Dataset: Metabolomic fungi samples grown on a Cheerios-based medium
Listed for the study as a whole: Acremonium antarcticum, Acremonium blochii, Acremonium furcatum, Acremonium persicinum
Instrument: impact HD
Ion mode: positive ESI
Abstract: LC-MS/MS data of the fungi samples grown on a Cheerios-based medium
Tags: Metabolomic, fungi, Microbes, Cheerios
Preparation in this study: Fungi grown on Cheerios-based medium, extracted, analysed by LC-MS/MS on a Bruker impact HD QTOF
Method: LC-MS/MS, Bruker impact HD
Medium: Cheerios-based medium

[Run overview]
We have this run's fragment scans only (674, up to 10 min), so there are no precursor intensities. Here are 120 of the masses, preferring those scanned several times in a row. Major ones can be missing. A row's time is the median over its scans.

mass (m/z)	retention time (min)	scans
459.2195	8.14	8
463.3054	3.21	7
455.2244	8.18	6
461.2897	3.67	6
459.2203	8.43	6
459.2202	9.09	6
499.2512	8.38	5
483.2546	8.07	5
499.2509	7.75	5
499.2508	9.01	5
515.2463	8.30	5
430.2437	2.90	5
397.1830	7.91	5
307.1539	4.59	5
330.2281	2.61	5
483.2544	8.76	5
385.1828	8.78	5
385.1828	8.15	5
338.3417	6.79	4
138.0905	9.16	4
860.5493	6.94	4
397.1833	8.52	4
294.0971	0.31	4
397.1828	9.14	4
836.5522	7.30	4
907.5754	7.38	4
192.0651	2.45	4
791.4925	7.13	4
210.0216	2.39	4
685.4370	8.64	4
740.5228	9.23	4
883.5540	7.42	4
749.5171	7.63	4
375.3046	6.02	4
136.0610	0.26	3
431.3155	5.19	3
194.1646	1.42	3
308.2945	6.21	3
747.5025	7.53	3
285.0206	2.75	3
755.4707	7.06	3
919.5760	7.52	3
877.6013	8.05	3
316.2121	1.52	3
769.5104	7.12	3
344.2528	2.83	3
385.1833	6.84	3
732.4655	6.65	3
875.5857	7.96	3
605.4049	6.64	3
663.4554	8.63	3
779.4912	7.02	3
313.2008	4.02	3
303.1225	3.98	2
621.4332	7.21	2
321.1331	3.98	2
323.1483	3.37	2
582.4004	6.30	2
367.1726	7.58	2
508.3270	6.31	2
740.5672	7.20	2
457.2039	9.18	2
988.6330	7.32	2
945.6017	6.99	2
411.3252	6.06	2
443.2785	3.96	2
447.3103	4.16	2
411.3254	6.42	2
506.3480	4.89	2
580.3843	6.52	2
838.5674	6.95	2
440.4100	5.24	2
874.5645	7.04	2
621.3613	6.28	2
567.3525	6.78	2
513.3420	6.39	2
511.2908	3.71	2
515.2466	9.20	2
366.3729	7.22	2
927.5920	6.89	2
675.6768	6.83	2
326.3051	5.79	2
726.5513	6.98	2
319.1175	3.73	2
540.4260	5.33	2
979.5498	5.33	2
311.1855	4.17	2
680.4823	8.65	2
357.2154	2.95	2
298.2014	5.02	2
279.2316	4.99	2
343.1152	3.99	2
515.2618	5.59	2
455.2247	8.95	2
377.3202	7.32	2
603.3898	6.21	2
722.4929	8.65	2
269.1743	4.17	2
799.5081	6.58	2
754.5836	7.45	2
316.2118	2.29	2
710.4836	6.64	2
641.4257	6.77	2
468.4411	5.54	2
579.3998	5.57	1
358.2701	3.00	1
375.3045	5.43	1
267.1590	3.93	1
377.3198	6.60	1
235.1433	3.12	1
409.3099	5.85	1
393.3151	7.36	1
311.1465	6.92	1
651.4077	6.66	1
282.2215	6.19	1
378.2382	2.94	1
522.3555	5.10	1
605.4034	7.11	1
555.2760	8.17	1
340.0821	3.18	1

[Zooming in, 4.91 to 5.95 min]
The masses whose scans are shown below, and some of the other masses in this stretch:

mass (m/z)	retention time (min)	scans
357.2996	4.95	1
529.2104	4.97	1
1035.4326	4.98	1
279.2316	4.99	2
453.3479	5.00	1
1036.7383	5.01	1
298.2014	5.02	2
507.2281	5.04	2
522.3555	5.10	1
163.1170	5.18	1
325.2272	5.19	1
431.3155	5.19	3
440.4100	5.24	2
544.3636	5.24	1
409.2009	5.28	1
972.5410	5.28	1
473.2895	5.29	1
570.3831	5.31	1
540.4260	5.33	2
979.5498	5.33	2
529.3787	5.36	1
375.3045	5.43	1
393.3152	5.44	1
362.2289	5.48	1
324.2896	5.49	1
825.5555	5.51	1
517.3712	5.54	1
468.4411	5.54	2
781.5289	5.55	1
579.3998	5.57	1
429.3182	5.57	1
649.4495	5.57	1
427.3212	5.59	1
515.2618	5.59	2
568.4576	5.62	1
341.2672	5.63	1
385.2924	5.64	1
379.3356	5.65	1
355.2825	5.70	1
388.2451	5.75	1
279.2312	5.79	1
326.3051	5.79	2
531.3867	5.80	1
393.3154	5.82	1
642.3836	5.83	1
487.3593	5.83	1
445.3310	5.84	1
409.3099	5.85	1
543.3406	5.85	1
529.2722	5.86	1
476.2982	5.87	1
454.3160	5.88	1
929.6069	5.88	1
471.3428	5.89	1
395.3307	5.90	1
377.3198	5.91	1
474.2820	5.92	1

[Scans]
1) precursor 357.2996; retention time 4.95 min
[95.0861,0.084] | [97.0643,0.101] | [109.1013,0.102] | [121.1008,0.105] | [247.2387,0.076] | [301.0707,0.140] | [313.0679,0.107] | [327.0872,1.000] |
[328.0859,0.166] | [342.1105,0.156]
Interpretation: Ion formula C21H41O4+; adduct and structure open.

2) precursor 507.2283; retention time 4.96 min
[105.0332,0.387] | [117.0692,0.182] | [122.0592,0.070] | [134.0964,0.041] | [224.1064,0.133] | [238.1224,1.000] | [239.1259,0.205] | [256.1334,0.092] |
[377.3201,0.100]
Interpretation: [M+H]+ of Asperphenamate (C32H30N2O4); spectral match. O=C(NC(COC(=O)C(Cc1ccccc1)NC(=O)c1ccccc1)Cc1ccccc1)c1ccccc1.
Peaks: 105.0332 C7H5O+ benzoyl | 117.0692 C9H9+ | 122.0592 C7H8NO+ from *NC(=O)c1ccccc1 | 134.0964 C9H12N+ | 224.1064 C15H14NO+ from *C(Cc1ccccc1)NC(=O)c1ccccc1 | 238.1224 C16H16NO+ from *CC(Cc1ccccc1)NC(=O)c1ccccc1 | 256.1334 C16H18NO2+

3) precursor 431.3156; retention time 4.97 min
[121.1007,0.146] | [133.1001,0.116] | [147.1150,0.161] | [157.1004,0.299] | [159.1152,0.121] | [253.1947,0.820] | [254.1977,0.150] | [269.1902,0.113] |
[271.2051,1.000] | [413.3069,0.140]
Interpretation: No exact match. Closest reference: diosgenin, CC1CCC2(OC1)OC1CC3C4CC=C5CC(O)CCC5(C)C4CCC3(C)C1C2C ([M+H]+ 415.3207), shifted by +15.9949 (+O). Formula C27H42O4, [M+H]+. Most simply an extra oxygen (hydroxylated or oxidized form), position undetermined. The formula is firmer than the structure.
Peaks: 121.1007 C9H13+ | 133.1001 C10H13+ | 157.1004 C12H13+ | 159.1152 C12H15+ | 253.1947 C19H25+ | 269.1902 C19H25O+ | 271.2051 C19H27O+

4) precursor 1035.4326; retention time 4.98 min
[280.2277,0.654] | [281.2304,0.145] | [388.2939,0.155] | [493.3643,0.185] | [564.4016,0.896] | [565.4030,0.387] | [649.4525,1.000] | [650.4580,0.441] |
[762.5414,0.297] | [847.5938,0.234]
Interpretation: Ion formula C64H60N4NaO8+; adduct and structure open. This scan alone may not settle the call.

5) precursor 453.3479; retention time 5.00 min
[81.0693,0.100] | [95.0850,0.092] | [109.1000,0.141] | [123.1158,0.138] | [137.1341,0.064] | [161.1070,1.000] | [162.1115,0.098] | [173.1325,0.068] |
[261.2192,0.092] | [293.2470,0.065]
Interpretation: Candidate ion formulas, none certain: C29H45N2O2+ 0.46. By mass alone: 173.1325 C13H17+, 161.1070 C10H13N2+, 123.1158 C9H15+, 109.1000 C8H13+, 95.0850 C7H11+, 81.0693 C6H9+.

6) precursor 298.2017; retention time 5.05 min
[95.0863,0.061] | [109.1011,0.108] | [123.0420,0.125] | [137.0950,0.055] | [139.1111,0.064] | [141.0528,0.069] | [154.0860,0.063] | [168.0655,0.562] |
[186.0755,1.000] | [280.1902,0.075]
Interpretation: Ion C16H28NO4+, likely [M+H]+ of C16H27NO4; structure open.
Peaks: 109.1011 C8H13+ | 137.0950 C9H13O+ | 139.1111 C9H15O+ | 154.0860 C8H12NO2+ | 168.0655 C8H10NO3+ | 186.0755 C8H12NO4+ | 280.1902 C16H26NO3+

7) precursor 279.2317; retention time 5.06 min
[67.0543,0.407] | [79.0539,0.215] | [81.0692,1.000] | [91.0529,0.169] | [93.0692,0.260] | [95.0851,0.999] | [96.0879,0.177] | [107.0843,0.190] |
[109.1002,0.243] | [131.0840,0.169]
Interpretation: Ion formula C18H31O2+; adduct and structure open. Class: Fatty Acyls.
Peaks: 67.0543 C5H7+ | 79.0539 C6H7+ | 81.0692 C6H9+ | 91.0529 C7H7+ | 93.0692 C7H9+ | 95.0851 C7H11+ | 107.0843 C8H11+ | 109.1002 C8H13+ | 131.0840 C10H11+

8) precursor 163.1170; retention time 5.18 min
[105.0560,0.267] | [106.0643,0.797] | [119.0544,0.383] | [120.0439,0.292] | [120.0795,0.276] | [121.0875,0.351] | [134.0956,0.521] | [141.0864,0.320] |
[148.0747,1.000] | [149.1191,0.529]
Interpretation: No confident match or formula.

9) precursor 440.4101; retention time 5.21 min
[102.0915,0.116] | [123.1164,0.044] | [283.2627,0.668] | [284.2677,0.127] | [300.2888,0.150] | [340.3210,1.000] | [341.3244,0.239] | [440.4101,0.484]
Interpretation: Ion C27H54NO3+, likely [M+H]+ of C27H53NO3; structure open.
Ranked candidates for C27H53NO3 [M+H]+: 20% CCCCCCCCCCCCCCCC(=O)OCCN1C(C)(C)CC(O)CC1(C)C (in silico) | 80% something else
Peaks: 102.0915 C5H12NO+ | 123.1164 C9H15+ | 283.2627 C18H35O2+ | 300.2888 C18H38NO2+ | 340.3210 C21H42NO2+ | 440.4101 C27H54NO3+ (precursor)

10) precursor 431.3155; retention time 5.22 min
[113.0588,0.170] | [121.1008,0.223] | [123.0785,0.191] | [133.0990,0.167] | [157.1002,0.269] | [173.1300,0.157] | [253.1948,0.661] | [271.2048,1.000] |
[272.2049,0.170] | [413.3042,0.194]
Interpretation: Ion formula C27H43O4+; adduct and structure open.
Peaks: 113.0588 C6H9O2+ | 121.1008 C9H13+ | 157.1002 C12H13+ | 253.1948 C19H25+ | 271.2048 C19H27O+ | 413.3042 C27H41O3+

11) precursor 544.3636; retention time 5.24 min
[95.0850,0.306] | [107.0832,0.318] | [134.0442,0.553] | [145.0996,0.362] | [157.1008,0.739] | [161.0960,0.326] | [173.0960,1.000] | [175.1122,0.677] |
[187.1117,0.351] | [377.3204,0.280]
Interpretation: Ion formula probably C32H50NO6+.
Peaks: 95.0850 C7H11+ | 134.0442 C4H8NO4+ | 145.0996 C11H13+ | 157.1008 C12H13+ | 161.0960 C11H13O+ | 173.0960 C12H13O+ | 187.1117 C13H15O+ | 377.3204 C28H41+

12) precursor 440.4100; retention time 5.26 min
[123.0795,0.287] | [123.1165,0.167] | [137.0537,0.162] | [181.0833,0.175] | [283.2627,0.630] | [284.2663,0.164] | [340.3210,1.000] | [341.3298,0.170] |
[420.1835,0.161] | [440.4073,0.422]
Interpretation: Ion formula probably C27H54NO3+.
Peaks: 123.1165 C9H15+ | 283.2627 C18H35O2+ | 340.3210 C21H42NO2+ | 440.4073 C27H54NO3+ (precursor)

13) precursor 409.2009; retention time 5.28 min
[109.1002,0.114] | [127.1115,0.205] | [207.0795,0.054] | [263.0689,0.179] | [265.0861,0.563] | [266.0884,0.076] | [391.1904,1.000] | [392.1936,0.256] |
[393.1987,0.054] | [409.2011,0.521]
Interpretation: Ion C25H29O5+, likely [M+H]+ of C25H28O5; structure open.
Peaks: 109.1002 C8H13+ | 127.1115 C8H15O+ | 207.0795 C15H11O+ | 263.0689 C17H11O3+ | 265.0861 C17H13O3+ | 391.1904 C25H27O4+ | 409.2011 C25H29O5+ (precursor)

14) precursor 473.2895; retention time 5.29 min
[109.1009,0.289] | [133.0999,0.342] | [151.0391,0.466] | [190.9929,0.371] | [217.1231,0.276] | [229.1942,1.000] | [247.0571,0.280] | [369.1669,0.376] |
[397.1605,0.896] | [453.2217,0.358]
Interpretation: Ion formula probably C28H41O6+.

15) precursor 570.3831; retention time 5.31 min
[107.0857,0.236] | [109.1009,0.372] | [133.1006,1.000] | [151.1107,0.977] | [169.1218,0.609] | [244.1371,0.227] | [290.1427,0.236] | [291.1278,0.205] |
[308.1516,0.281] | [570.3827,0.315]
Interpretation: By mass alone: 169.1218 C10H17O2+, 133.1006 C10H13+, 109.1009 C8H13+, 107.0857 C8H11+.

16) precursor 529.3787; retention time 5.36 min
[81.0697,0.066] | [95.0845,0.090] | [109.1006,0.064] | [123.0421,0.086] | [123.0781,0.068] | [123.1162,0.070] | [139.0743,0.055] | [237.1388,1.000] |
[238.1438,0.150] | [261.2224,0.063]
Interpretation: By mass alone: 123.1162 C9H15+, 109.1006 C8H13+, 95.0845 C7H11+, 81.0697 C6H9+.

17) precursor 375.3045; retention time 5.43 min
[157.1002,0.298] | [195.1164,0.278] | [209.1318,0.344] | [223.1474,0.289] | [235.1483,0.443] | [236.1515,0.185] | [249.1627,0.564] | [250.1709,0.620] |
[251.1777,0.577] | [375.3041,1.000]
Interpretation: Ion formula probably C28H39+. This ion alone may not settle the call.
Peaks: 157.1002 C12H13+ | 195.1164 C15H15+ | 209.1318 C16H17+ | 223.1474 C17H19+ | 235.1483 C18H19+ | 249.1627 C19H21+ | 250.1709 C19H22+• | 251.1777 C19H23+ | 375.3041 C28H39+ (precursor)

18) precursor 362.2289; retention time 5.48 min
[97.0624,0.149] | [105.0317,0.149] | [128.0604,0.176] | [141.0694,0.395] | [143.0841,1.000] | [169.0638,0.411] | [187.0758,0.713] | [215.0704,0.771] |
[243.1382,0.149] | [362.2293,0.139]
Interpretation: By mass alone: 143.0841 C11H11+, 141.0694 C11H9+.

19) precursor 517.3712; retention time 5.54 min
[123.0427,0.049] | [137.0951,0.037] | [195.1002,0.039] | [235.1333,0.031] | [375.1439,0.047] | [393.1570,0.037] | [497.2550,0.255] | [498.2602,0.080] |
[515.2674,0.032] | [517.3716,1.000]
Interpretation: Ion formula probably C26H54NaO8+. This ion alone may not settle the call.

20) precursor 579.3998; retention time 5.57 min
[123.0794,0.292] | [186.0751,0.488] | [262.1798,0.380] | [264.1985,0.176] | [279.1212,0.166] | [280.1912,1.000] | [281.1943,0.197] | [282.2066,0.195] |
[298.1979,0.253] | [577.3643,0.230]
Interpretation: Unassigned.

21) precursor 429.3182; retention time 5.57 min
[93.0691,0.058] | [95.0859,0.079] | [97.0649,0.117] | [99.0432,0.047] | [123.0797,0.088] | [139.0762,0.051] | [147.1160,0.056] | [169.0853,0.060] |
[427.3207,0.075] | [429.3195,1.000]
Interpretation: Candidate ion formulas, none certain: C22H46NaO6+ 0.08. By mass alone: 147.1160 C11H15+, 97.0649 C6H9O+, 95.0859 C7H11+, 93.0691 C7H9+.

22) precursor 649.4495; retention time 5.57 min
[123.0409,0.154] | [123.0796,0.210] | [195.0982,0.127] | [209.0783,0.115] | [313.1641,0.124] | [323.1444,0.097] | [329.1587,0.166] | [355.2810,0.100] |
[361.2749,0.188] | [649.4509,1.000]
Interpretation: Unassigned.

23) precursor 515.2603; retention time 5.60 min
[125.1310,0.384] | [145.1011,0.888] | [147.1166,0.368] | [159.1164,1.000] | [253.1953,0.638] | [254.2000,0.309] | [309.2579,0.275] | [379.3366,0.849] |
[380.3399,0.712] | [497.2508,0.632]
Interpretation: Ion formula probably C27H40NaO8+.
Peaks: 125.1310 C9H17+ | 145.1011 C11H13+ | 147.1166 C11H15+ | 159.1164 C12H15+ | 253.1953 C19H25+ | 309.2579 C23H33+ | 497.2508 C27H38NaO7+

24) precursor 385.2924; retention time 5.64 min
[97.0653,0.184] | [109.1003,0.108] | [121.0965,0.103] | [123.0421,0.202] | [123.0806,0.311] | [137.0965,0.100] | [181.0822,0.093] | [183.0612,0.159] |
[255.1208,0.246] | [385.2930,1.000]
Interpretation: By mass alone: 121.0965 C4H13N2O2+, 109.1003 C8H13+.

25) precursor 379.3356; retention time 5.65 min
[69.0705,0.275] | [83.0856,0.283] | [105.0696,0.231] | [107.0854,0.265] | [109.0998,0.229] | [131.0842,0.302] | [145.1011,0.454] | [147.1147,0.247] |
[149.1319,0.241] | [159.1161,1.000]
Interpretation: Ion formula probably C28H43+.
Peaks: 69.0705 C5H9+ | 83.0856 C6H11+ | 105.0696 C8H9+ | 107.0854 C8H11+ | 109.0998 C8H13+ | 131.0842 C10H11+ | 145.1011 C11H13+ | 149.1319 C11H17+ | 159.1161 C12H15+

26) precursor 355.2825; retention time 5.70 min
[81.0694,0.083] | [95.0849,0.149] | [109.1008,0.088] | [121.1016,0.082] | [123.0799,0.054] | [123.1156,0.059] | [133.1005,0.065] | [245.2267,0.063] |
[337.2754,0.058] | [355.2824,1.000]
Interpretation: Ion C21H39O4+, likely [M+H]+ of C21H38O4; structure open.
Peaks: 81.0694 C6H9+ | 95.0849 C7H11+ | 109.1008 C8H13+ | 121.1016 C9H13+ | 123.1156 C9H15+ | 133.1005 C10H13+ | 355.2824 C21H39O4+ (precursor)

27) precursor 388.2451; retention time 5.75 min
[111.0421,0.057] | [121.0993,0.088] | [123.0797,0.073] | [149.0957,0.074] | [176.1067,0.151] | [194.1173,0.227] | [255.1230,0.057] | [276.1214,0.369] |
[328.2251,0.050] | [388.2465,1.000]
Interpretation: Ion formula probably C21H35NNaO4+. This ion alone may not settle the call.
Peaks: 111.0421 C4H8NaO2+ | 149.0957 C10H13O+ | 176.1067 C11H14NO+ | 194.1173 C11H16NO2+ | 328.2251 C21H30NO2+ | 388.2465 C21H35NNaO4+ (precursor)

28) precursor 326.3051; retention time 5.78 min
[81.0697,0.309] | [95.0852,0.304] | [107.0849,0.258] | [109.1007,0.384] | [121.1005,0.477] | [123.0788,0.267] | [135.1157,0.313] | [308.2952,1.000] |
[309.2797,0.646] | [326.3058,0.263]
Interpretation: Ion formula C20H40NO2+; adduct and structure open.
Peaks: 81.0697 C6H9+ | 95.0852 C7H11+ | 107.0849 C8H11+ | 109.1007 C8H13+ | 121.1005 C9H13+ | 135.1157 C10H15+ | 326.3058 C20H40NO2+ (precursor)

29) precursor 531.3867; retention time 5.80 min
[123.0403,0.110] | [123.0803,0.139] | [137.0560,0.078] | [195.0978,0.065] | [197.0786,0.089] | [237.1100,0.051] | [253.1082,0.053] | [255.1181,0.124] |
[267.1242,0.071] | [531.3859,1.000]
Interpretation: Not annotated.

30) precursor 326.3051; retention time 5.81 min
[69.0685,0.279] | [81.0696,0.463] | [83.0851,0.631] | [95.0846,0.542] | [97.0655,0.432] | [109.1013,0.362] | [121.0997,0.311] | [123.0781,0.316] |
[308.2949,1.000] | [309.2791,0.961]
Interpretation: Ion formula C20H40NO2+; adduct and structure open.
Peaks: 81.0696 C6H9+ | 83.0851 C6H11+ | 95.0846 C7H11+ | 109.1013 C8H13+ | 121.0997 C9H13+ | 308.2949 C20H38NO+ | 309.2791 C20H37O2+

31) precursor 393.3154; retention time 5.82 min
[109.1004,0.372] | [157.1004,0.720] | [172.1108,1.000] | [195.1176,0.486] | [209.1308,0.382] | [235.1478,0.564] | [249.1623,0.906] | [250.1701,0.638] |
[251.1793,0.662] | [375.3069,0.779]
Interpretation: By mass alone: 172.1108 C12H14N+, 157.1004 C12H13+, 109.1004 C8H13+.

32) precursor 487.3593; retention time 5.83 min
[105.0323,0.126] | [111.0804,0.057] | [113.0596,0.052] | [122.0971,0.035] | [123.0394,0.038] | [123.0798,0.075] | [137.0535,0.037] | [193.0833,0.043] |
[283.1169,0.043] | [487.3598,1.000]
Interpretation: By mass alone: 113.0596 C6H9O2+, 111.0804 C7H11O+.

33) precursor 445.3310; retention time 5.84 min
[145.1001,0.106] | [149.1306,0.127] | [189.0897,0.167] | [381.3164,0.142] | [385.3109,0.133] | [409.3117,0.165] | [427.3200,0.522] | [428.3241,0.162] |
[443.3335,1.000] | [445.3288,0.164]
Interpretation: Ion formula probably C28H45O4+. This scan alone may not settle the call.

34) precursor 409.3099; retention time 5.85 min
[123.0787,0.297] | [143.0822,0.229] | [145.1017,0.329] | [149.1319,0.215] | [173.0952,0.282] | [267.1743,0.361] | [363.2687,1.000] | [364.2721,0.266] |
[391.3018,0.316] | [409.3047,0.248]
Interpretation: Ion formula probably C28H41O2+.

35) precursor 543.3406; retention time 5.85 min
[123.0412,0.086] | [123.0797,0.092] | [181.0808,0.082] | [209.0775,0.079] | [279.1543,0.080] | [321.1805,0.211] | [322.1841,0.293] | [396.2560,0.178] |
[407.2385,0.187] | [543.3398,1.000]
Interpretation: Unassigned.

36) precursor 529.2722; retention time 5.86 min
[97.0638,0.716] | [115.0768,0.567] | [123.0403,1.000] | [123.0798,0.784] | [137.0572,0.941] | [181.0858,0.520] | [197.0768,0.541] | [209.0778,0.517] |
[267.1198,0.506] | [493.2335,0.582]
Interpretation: No annotation.

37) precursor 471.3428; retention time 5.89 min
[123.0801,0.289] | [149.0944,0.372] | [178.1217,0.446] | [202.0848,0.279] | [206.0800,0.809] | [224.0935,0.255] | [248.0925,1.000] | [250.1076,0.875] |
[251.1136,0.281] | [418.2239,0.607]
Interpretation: Ion formula probably C25H47N2O6+. This ion alone may not settle the call.
Peaks: 149.0944 C10H13O+ | 178.1217 C11H16NO+ | 202.0848 C12H12NO2+ | 206.0800 C11H12NO3+ | 250.1076 C13H16NO4+

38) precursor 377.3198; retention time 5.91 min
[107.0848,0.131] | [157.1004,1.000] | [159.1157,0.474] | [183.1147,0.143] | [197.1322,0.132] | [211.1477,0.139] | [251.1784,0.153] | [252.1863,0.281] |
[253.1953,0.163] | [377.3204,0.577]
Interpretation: Ion formula probably C28H41+.
Peaks: 107.0848 C8H11+ | 157.1004 C12H13+ | 159.1157 C12H15+ | 197.1322 C15H17+ | 211.1477 C16H19+ | 251.1784 C19H23+ | 252.1863 C19H24+• | 253.1953 C19H25+ | 377.3204 C28H41+ (precursor)

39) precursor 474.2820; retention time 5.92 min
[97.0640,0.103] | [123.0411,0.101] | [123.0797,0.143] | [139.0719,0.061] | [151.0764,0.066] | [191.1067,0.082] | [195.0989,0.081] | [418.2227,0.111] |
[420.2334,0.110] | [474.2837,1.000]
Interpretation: Not annotated.

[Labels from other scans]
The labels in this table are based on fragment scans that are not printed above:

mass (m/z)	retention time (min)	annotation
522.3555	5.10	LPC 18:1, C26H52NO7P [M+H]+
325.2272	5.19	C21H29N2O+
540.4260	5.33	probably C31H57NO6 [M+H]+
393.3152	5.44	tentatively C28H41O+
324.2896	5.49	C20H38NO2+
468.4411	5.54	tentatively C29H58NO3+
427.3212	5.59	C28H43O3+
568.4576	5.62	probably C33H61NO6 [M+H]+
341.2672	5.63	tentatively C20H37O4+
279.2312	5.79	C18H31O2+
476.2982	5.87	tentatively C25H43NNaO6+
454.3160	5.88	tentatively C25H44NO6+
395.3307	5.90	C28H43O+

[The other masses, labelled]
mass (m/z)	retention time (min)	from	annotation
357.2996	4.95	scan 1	probably C21H41O4+
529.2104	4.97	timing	probably [M+Na]+ of the molecule that gives 507.2281 (putatively Asperphenamate)
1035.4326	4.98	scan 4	probably C64H60N4NaO8+
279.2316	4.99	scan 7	C18H31O2+
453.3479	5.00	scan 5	unknown
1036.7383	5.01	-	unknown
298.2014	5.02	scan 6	probably C16H27NO4 [M+H]+
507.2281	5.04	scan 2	putatively Asperphenamate, C32H30N2O4 [M+H]+
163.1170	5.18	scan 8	unknown
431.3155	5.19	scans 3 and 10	probably C27H42O4 [M+H]+
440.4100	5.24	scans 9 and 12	probably C27H53NO3 [M+H]+
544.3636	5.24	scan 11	tentatively C32H50NO6+
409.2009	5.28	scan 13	probably C25H28O5 [M+H]+
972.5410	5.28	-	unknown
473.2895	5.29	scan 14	tentatively C28H41O6+
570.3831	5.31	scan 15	unknown
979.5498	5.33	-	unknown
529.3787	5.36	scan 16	unknown
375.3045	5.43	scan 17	tentatively C28H39+
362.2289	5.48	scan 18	unknown
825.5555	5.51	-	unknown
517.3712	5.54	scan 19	tentatively C26H54NaO8+
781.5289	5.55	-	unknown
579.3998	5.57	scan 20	unknown
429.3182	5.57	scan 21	unknown
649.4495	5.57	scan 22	unknown
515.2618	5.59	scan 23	tentatively C27H40NaO8+
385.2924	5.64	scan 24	unknown
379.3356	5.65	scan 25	tentatively C28H43+
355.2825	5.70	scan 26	probably C21H38O4 [M+H]+
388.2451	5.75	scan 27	tentatively C21H35NNaO4+
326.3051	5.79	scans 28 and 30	C20H40NO2+
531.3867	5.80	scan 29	unknown
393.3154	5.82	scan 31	unknown
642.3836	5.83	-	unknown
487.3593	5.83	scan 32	unknown
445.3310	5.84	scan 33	tentatively C28H45O4+
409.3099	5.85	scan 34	tentatively C28H41O2+
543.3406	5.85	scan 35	unknown
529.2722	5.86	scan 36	unknown
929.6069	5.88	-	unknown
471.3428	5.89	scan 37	tentatively C25H47N2O6+
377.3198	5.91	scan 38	tentatively C28H41+
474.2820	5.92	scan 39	unknown

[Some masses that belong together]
- At 5.04 min, 2 masses probably come from one molecule, putatively Asperphenamate (C32H30N2O4): 507.2281 [M+H]+ and 529.2104 [M+Na]+.